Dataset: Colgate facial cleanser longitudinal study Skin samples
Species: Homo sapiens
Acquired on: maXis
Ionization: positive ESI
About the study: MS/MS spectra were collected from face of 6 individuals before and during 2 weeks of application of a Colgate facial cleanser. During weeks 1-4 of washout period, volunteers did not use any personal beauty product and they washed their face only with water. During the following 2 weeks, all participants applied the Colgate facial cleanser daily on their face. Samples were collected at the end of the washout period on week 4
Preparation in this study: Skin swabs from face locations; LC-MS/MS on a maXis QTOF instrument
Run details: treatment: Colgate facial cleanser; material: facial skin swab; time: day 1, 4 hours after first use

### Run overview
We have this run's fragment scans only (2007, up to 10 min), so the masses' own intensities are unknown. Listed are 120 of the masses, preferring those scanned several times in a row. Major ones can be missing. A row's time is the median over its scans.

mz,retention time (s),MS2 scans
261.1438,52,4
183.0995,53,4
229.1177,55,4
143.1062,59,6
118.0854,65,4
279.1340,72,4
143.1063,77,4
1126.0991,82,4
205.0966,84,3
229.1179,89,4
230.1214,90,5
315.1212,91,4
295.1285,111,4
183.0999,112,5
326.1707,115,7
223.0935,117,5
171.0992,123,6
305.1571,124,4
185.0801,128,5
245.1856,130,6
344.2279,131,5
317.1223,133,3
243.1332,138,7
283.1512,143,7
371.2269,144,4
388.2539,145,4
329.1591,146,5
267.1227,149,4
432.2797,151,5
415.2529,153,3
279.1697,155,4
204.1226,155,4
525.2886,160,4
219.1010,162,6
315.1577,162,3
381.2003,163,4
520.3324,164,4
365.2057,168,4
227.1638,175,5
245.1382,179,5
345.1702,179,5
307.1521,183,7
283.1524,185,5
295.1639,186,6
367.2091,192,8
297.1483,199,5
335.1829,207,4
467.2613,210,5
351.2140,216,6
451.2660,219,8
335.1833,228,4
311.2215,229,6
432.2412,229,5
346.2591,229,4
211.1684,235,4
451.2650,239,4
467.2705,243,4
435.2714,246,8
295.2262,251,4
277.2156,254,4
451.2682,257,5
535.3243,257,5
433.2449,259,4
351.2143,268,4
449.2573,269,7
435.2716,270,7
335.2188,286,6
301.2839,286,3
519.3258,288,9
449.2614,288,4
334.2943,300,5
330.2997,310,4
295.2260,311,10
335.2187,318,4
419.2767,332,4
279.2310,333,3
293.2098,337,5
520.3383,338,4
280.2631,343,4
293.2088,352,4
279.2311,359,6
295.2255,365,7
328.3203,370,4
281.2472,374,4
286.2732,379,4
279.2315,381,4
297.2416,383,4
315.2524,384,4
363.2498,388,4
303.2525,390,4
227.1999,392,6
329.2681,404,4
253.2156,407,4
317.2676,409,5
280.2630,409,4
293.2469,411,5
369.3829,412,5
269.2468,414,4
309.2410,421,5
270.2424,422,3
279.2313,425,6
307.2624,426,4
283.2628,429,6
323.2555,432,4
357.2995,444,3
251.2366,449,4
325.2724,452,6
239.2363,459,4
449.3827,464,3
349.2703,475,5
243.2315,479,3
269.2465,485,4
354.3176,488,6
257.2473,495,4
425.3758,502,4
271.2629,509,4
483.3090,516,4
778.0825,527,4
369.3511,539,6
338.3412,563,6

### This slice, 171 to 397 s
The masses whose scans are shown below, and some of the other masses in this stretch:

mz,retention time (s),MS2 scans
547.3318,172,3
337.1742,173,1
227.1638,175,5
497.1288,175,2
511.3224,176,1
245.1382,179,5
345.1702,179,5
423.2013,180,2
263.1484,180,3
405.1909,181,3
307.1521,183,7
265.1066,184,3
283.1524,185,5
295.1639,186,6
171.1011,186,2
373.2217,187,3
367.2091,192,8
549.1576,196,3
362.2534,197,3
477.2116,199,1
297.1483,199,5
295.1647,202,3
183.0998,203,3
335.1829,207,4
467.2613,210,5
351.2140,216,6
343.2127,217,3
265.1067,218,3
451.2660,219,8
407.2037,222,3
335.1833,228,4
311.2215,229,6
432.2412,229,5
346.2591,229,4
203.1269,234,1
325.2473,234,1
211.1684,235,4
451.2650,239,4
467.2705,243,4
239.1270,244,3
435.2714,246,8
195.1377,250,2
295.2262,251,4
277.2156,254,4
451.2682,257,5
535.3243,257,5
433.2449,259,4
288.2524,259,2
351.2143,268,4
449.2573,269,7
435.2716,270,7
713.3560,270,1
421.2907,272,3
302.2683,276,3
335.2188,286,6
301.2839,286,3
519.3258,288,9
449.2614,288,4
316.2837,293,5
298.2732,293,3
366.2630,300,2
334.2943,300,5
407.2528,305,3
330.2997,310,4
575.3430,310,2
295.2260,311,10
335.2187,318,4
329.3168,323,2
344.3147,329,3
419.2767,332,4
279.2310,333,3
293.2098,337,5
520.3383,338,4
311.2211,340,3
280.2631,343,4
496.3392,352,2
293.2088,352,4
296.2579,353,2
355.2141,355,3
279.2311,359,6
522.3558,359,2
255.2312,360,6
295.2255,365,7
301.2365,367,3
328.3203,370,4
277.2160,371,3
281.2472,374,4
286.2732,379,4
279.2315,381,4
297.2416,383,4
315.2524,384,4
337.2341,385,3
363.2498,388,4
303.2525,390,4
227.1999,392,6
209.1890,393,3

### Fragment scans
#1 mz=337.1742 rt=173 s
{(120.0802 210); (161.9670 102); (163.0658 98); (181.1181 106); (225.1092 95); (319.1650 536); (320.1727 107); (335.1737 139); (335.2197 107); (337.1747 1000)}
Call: Losses from the precursor: H2O to 319.1650. By mass alone: 120.0802 C8H10N+. Commonly read as 120.0802 (phenylalanine immonium), though other structures fit. No confident formula. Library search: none.

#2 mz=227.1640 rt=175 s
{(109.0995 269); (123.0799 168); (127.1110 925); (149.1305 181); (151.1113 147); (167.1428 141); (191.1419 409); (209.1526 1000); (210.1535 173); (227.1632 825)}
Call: Ion formula C13H23O3+; adduct and structure open.
Assigned peaks:
  123.0799: C8H11O+
  127.1110: C8H15O+
  151.1113: C10H15O+
  167.1428: C11H19O+
  191.1419: C13H19O+
  209.1526: C13H21O2+
  227.1632: C13H23O3+ precursor

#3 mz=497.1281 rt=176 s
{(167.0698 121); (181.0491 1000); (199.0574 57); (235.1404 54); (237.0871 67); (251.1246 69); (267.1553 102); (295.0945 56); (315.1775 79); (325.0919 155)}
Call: Ion formula C22H25O13+; adduct and structure open.
Assigned peaks:
  167.0698: C9H11O3+
  181.0491: C9H9O4+
  295.0945: C18H15O4+
  325.0919: C15H17O8+

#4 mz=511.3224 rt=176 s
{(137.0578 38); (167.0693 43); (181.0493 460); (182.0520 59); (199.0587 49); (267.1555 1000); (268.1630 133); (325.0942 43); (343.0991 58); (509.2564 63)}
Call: Ion formula C26H48NaO8+; adduct and structure open.
Assigned peaks:
  167.0693: C9H11O3+
  181.0493: C9H9O4+
  267.1555: C13H24NaO4+

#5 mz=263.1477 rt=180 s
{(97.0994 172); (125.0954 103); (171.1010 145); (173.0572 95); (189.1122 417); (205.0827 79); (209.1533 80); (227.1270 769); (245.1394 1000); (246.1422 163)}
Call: C12H23O6+; most likely C12H22O6 as [M+H]+. No structure assigned.
Assigned peaks:
  125.0954: C8H13O+
  171.1010: C9H15O3+
  189.1122: C9H17O4+
  227.1270: C12H19O4+
  245.1394: C12H21O5+

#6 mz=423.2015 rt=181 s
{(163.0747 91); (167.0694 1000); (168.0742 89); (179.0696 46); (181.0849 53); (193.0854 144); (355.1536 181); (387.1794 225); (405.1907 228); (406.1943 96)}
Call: Tentatively 5,5'-Dimethoxysecoisolariciresinol, COc1cc(CC(CO)C(CO)Cc2cc(OC)c(O)c(OC)c2)cc(OC)c1O (C22H30O8, [M+H]+).
Assigned peaks:
  163.0747: C10H11O2+
  167.0694: C9H11O3+
  179.0696: C10H11O3+
  181.0849: C10H13O3+
  193.0854: C11H13O3+
  355.1536: C21H23O5+
  387.1794: C22H27O6+
  405.1907: C22H29O7+
Candidates for C22H30O8 [M+H]+, with the chance of each:
  5,5'-Dimethoxysecoisolariciresinol, COc1cc(CC(CO)C(CO)Cc2cc(OC)c(O)c(OC)c2)cc(OC)c1O, p=0.58
  something else, p=0.42

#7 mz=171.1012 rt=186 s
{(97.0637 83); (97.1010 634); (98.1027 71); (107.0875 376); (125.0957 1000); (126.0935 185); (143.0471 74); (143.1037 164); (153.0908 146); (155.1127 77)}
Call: Ion formula C9H15O3+; adduct and structure open.
Assigned peaks:
  97.0637: C6H9O+
  97.1010: C7H13+
  125.0957: C8H13O+
  153.0908: C9H13O2+
Candidates for C9H14O3 [M+H]+, with the chance of each:
  3-butyl-3-methyloxolane-2,5-dione, CCCCC1(C)CC(=O)OC1=O, p=0.05
  3,3,4,4-tetramethyloxane-2,6-dione, CC1(C)CC(=O)OC(=O)C1(C)C, p=0.05
  3-methyl-3-propyloxane-2,6-dione, CCCC1(C)CCC(=O)OC1=O, p=0.03
  something else, p=0.87

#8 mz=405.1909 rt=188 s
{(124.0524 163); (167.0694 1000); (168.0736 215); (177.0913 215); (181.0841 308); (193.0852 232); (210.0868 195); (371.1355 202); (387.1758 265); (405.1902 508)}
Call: Elutes with scan 6, and the two masses fit one molecule, C22H30O8, as [M+H]+ there and [M+H-H2O]+ here. So this ion is probably C22H29O7+.
Assigned peaks:
  167.0694: C9H11O3+
  177.0913: C11H13O2+
  181.0841: C10H13O3+
  193.0852: C11H13O3+

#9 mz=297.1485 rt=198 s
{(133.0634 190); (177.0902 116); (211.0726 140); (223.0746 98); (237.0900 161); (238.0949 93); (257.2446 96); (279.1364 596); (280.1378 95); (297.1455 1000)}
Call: Ion formula C19H21O3+; adduct and structure open.
Assigned peaks:
  133.0634: C9H9O+
  177.0902: C11H13O2+
  223.0746: C15H11O2+
  237.0900: C16H13O2+
  279.1364: C19H19O2+
  297.1455: C19H21O3+ precursor
Candidates for C19H20O3 [M+H]+, with the chance of each:
  Cryptotanshinone, CC1COC2=C1C(=O)C(=O)c1c2ccc2c1CCCC2(C)C, p=0.10
  something else, p=0.90

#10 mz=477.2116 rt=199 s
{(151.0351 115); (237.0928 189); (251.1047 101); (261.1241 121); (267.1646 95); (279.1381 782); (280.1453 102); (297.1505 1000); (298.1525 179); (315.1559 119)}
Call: C25H33O9+; most likely C25H32O9 as [M+H]+. No structure assigned.
Assigned peaks:
  251.1047: C17H15O2+
  279.1381: C19H19O2+
  297.1505: C19H21O3+

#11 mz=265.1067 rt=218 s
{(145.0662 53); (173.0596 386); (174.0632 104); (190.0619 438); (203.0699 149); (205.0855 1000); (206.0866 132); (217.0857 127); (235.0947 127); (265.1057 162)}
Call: Ion formula C14H17O5+; adduct and structure open.
Assigned peaks:
  173.0596: C11H9O2+
  203.0699: C12H11O3+
  205.0855: C12H13O3+
  217.0857: C13H13O3+
  235.0947: C13H15O4+
  265.1057: C14H17O5+ precursor

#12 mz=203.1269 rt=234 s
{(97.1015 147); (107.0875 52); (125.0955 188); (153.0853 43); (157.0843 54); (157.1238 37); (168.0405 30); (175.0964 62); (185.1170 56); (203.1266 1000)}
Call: C10H19O4+; most likely C10H18O4 as [M+H]+. No structure assigned.
Assigned peaks:
  97.1015: C7H13+
  125.0955: C8H13O+
  175.0964: C8H15O4+
  185.1170: C10H17O3+
  203.1266: C10H19O4+ precursor
Candidates for C10H18O4 [M+H]+, with the chance of each:
  COC(=O)CCCCCCCC(=O)O, p=0.35
  something else, p=0.65

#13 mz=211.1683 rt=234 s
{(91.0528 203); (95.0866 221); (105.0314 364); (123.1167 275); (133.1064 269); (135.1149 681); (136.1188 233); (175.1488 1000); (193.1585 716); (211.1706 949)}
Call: Ion formula C13H23O2+; adduct and structure open.
Assigned peaks:
  91.0528: C7H7+
  95.0866: C7H11+
  123.1167: C9H15+
  175.1488: C13H19+
  193.1585: C13H21O+
  211.1706: C13H23O2+ precursor

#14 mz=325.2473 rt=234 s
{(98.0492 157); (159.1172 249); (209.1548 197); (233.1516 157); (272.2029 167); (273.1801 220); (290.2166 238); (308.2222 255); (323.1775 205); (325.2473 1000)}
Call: Best ion formula, uncertain: C18H33N2O3+.

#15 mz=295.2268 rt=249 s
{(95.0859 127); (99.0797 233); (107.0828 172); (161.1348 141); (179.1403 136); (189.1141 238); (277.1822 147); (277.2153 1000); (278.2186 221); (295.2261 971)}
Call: Ion formula C18H31O3+; adduct and structure open.
Assigned peaks:
  95.0859: C7H11+
  99.0797: C6H11O+
  277.2153: C18H29O2+
  295.2261: C18H31O3+ precursor

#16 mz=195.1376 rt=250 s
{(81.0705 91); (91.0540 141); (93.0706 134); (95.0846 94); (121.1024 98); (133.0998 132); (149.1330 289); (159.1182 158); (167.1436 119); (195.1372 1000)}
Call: Ion formula C12H19O2+; adduct and structure open.
Assigned peaks:
  81.0705: C6H9+
  91.0540: C7H7+
  93.0706: C7H9+
  95.0846: C7H11+
  133.0998: C10H13+
  149.1330: C11H17+
  167.1436: C11H19O+
  195.1372: C12H19O2+ precursor

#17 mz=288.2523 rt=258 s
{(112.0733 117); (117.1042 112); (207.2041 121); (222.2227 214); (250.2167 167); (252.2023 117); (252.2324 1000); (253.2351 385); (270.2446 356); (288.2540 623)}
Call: Ion formula C16H34NO3+; adduct and structure open.
Assigned peaks:
  222.2227: C15H28N+
  252.2324: C16H30NO+
  270.2446: C16H32NO2+
  288.2540: C16H34NO3+ precursor

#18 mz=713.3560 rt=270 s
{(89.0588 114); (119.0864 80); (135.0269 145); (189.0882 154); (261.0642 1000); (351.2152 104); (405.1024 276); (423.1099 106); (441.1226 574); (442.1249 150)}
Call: By mass alone: 119.0864 C9H11+, 89.0588 C4H9O2+. No confident formula. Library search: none.

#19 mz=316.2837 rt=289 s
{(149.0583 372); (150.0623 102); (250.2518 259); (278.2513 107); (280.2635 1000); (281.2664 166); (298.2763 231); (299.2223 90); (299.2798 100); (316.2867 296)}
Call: Ion formula C18H38NO3+; adduct and structure open.
Assigned peaks:
  250.2518: C17H32N+
  280.2635: C18H34NO+
  316.2867: C18H38NO3+ precursor

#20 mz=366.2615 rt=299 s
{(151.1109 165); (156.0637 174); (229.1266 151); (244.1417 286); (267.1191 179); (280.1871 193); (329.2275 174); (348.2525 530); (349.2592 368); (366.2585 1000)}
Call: Losses from the precursor: H2O to 348.2525. No confident formula. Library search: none.

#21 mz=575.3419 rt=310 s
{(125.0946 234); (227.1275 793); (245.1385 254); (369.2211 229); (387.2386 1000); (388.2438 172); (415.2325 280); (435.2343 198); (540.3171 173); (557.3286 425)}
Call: C29H51O11+; most likely C29H50O11 as [M+H]+. No structure assigned.
Assigned peaks:
  125.0946: C8H13O+
  227.1275: C12H19O4+
  245.1385: C12H21O5+
  387.2386: C20H35O7+
  415.2325: C21H35O8+
  557.3286: C29H49O10+

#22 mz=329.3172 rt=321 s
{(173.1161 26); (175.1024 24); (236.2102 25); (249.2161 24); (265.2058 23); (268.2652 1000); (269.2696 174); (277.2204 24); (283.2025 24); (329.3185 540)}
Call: Ion formula C19H41N2O2+; adduct and structure open.
Assigned peaks:
  268.2652: C17H34NO+
  329.3185: C19H41N2O2+ precursor
Candidates for C19H40N2O2 [M+H]+, with the chance of each:
  N,N-dimethyl-3-(tetradecanoylamino)propan-1-amine oxide, CCCCCCCCCCCCCC(=O)NCCC[N+](C)(C)[O-], p=0.31
  something else, p=0.69

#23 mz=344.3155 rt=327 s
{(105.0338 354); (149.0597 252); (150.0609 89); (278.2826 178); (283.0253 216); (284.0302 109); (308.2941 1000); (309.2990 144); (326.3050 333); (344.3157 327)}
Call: Ion formula C20H42NO3+; adduct and structure open.
Assigned peaks:
  278.2826: C19H36N+
  308.2941: C20H38NO+
  326.3050: C20H40NO2+
  344.3157: C20H42NO3+ precursor

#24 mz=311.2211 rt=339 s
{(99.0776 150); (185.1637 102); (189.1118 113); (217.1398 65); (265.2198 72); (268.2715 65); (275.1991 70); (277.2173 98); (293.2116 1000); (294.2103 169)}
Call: C18H31O4+; most likely C18H30O4 as [M+H]+. No structure assigned.
Assigned peaks:
  189.1118: C9H17O4+
  275.1991: C18H27O2+
  293.2116: C18H29O3+

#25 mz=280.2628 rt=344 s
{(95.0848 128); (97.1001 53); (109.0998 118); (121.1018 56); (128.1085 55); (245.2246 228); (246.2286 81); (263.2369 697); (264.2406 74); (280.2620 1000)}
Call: Ion formula C18H34NO+; adduct and structure open.
Assigned peaks:
  95.0848: C7H11+
  97.1001: C7H13+
  109.0998: C8H13+
  121.1018: C9H13+
  245.2246: C18H29+
  263.2369: C18H31O+
  280.2620: C18H34NO+ precursor

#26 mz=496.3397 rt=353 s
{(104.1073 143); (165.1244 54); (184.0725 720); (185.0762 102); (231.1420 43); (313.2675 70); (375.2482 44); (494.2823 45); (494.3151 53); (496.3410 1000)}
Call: Level 3: LPC 16:0 | C24H50NO7P | [M+H]+.
Assigned peaks:
  104.1073: C5H14NO+
  184.0725: C5H15NO4P+
  496.3410: C24H51NO7P+ precursor

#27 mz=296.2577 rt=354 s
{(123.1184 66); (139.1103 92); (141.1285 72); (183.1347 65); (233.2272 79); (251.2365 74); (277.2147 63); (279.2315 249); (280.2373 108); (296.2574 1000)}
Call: Ion formula C18H34NO2+; adduct and structure open.

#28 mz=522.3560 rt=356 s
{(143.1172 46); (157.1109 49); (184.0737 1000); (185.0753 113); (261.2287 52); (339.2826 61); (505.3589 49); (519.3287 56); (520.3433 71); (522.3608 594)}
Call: Lipid: LPC 18:1 (C26H52NO7P, [M+H]+).
Assigned peaks:
  184.0737: C5H15NO4P+

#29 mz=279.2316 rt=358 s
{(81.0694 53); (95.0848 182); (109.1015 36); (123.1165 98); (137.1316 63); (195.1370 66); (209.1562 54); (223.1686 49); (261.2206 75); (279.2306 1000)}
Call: Ion formula C18H31O2+; adduct and structure open.
Assigned peaks:
  81.0694: C6H9+
  95.0848: C7H11+
  109.1015: C8H13+
  123.1165: C9H15+
  137.1316: C10H17+
  195.1370: C12H19O2+
  223.1686: C14H23O2+
  261.2206: C18H29O+
  279.2306: C18H31O2+ precursor

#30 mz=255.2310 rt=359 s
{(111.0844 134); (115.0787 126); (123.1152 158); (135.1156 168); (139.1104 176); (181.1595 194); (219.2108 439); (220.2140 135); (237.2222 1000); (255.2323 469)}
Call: Ion formula C16H31O2+; adduct and structure open.
Assigned peaks:
  135.1156: C10H15+
  139.1104: C9H15O+
  181.1595: C12H21O+
  219.2108: C16H27+
  237.2222: C16H29O+
  255.2323: C16H31O2+ precursor

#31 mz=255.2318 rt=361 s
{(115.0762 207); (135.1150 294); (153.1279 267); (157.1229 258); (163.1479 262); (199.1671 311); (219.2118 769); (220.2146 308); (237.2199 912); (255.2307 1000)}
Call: Ion formula C16H31O2+; adduct and structure open.
Assigned peaks:
  115.0762: C6H11O2+
  153.1279: C10H17O+
  157.1229: C9H17O2+
  219.2118: C16H27+
  237.2199: C16H29O+
  255.2307: C16H31O2+ precursor
Candidates for C16H30O2 [M+H]+, with the chance of each:
  5-hexadecanolide, CCCCCCCCCCCC1CCCC(=O)O1, p=0.14
  something else, p=0.86

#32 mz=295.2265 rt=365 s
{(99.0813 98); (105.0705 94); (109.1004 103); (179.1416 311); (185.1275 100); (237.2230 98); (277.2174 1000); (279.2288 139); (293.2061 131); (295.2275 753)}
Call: Ion formula C18H31O3+; adduct and structure open. Likely class: Fatty Acyls.
Assigned peaks:
  99.0813: C6H11O+
  105.0705: C8H9+
  109.1004: C8H13+
  179.1416: C12H19O+
  277.2174: C18H29O2+
  295.2275: C18H31O3+ precursor

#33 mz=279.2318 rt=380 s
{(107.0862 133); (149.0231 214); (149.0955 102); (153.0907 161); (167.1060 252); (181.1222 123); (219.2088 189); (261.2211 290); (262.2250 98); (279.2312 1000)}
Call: Ion formula C18H31O2+; adduct and structure open.
Assigned peaks:
  107.0862: C8H11+
  149.0955: C10H13O+
  153.0907: C9H13O2+
  167.1060: C10H15O2+
  181.1222: C11H17O2+
  219.2088: C16H27+
  261.2211: C18H29O+
  279.2312: C18H31O2+ precursor

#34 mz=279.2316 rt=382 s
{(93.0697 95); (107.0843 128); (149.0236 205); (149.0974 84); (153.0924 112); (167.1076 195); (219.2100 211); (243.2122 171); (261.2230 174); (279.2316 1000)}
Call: Ion formula C18H31O2+; adduct and structure open. Likely class: Fatty Acyls. May be an in-source fragment.
Assigned peaks:
  93.0697: C7H9+
  107.0843: C8H11+
  167.1076: C10H15O2+
  219.2100: C16H27+
  243.2122: C18H27+
  261.2230: C18H29O+
  279.2316: C18H31O2+ precursor

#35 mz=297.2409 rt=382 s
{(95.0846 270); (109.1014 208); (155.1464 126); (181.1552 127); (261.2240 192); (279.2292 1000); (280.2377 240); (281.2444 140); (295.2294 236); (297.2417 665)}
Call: Ion formula C18H33O3+; adduct and structure open.
Assigned peaks:
  95.0846: C7H11+
  109.1014: C8H13+
  279.2292: C18H31O2+
  297.2417: C18H33O3+ precursor

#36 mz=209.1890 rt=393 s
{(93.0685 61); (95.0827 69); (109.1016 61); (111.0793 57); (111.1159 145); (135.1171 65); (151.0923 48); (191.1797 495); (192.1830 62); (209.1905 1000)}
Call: Ion formula C14H25O+; adduct and structure open.
Assigned peaks:
  93.0685: C7H9+
  109.1016: C8H13+
  111.0793: C7H11O+
  111.1159: C8H15+
  135.1171: C10H15+
  191.1797: C14H23+
  209.1905: C14H25O+ precursor

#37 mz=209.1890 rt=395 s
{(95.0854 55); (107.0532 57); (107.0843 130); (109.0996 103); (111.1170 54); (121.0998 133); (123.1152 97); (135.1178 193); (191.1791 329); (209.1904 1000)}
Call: Ion formula C14H25O+; adduct and structure open.
Assigned peaks:
  95.0854: C7H11+
  107.0843: C8H11+
  111.1170: C8H15+
  121.0998: C9H13+
  135.1178: C10H15+
  191.1791: C14H23+
  209.1904: C14H25O+ precursor

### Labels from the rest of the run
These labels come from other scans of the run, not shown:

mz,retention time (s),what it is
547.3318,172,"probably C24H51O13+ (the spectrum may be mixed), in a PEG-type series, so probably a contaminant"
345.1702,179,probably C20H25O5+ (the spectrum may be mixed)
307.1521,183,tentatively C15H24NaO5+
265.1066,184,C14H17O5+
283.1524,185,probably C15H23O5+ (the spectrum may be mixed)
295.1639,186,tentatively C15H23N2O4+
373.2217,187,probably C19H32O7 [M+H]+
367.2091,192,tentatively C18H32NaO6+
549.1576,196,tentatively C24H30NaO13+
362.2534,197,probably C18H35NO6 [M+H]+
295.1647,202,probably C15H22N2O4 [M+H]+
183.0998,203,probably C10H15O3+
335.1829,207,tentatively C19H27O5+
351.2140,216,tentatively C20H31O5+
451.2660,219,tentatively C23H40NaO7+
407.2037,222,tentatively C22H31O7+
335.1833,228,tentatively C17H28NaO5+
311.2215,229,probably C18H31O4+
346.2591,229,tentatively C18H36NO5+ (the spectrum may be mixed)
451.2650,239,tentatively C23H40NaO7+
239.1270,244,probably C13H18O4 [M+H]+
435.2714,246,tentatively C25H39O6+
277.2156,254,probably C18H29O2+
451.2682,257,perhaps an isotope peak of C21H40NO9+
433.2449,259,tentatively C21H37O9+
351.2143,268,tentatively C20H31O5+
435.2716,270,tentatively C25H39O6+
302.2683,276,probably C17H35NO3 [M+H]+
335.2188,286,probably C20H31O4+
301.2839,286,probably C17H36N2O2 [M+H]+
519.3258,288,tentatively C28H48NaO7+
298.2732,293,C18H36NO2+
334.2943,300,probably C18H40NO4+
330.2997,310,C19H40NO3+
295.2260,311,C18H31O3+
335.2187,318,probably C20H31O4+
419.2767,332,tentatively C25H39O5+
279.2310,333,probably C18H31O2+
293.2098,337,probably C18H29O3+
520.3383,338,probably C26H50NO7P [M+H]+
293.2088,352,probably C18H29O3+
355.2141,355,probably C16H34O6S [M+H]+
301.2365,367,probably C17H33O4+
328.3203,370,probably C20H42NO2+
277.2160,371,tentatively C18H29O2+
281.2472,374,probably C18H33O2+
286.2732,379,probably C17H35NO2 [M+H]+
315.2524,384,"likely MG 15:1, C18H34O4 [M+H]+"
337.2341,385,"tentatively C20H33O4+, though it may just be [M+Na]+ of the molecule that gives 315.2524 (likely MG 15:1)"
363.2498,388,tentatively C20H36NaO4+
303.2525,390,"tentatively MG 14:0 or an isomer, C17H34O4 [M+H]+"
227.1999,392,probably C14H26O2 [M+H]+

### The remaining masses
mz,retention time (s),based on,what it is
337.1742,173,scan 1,unknown
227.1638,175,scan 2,C13H23O3+
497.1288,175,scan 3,C22H25O13+
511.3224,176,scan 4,C26H48NaO8+
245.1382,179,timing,probably [M+H-H2O]+ of the molecule that gives 263.1484 (C12H22O6)
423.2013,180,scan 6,"tentatively 5,5'-Dimethoxysecoisolariciresinol, C22H30O8 [M+H]+"
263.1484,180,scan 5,probably C12H22O6 [M+H]+
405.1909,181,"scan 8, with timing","probably [M+H-H2O]+ of the molecule that gives 423.2013 (tentatively 5,5'-Dimethoxysecoisolariciresinol)"
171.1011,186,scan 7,C9H15O3+
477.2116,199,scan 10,probably C25H32O9 [M+H]+
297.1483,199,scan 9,C19H21O3+
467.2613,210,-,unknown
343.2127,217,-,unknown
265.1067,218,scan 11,C14H17O5+
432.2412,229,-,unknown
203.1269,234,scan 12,probably C10H18O4 [M+H]+
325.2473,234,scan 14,tentatively C18H33N2O3+
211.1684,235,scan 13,C13H23O2+
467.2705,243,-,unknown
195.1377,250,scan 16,C12H19O2+
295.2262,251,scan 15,C18H31O3+
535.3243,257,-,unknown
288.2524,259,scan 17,C16H34NO3+
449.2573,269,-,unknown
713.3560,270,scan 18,unknown
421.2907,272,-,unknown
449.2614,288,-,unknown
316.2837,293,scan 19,C18H38NO3+
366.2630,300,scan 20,unknown
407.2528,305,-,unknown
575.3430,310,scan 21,probably C29H50O11 [M+H]+
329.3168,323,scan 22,C19H41N2O2+
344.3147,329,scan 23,C20H42NO3+
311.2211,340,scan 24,probably C18H30O4 [M+H]+
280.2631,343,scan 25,C18H34NO+
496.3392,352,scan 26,"LPC 16:0, C24H50NO7P [M+H]+"
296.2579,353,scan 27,probably C18H34NO2+
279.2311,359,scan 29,C18H31O2+
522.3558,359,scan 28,"LPC 18:1, C26H52NO7P [M+H]+"
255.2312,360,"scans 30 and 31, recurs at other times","C16H31O2+ (perhaps background, or a peak's tail)"
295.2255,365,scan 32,C18H31O3+
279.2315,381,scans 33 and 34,C18H31O2+
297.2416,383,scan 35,C18H33O3+
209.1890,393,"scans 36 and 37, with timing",probably [M+H-H2O]+ of the molecule that gives 227.1999 (C14H26O2)

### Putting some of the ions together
- At 180 s, 2 masses probably come from one molecule, tentatively 5,5'-Dimethoxysecoisolariciresinol (C22H30O8): 423.2013 [M+H]+ and 405.1909 [M+H-H2O]+.
- At 180 s, 2 masses probably come from one molecule, C12H22O6: 263.1484 [M+H]+ and 245.1382 [M+H-H2O]+.
- At 392 s, 2 masses probably come from one molecule, C14H26O2: 227.1999 [M+H]+ and 209.1890 [M+H-H2O]+.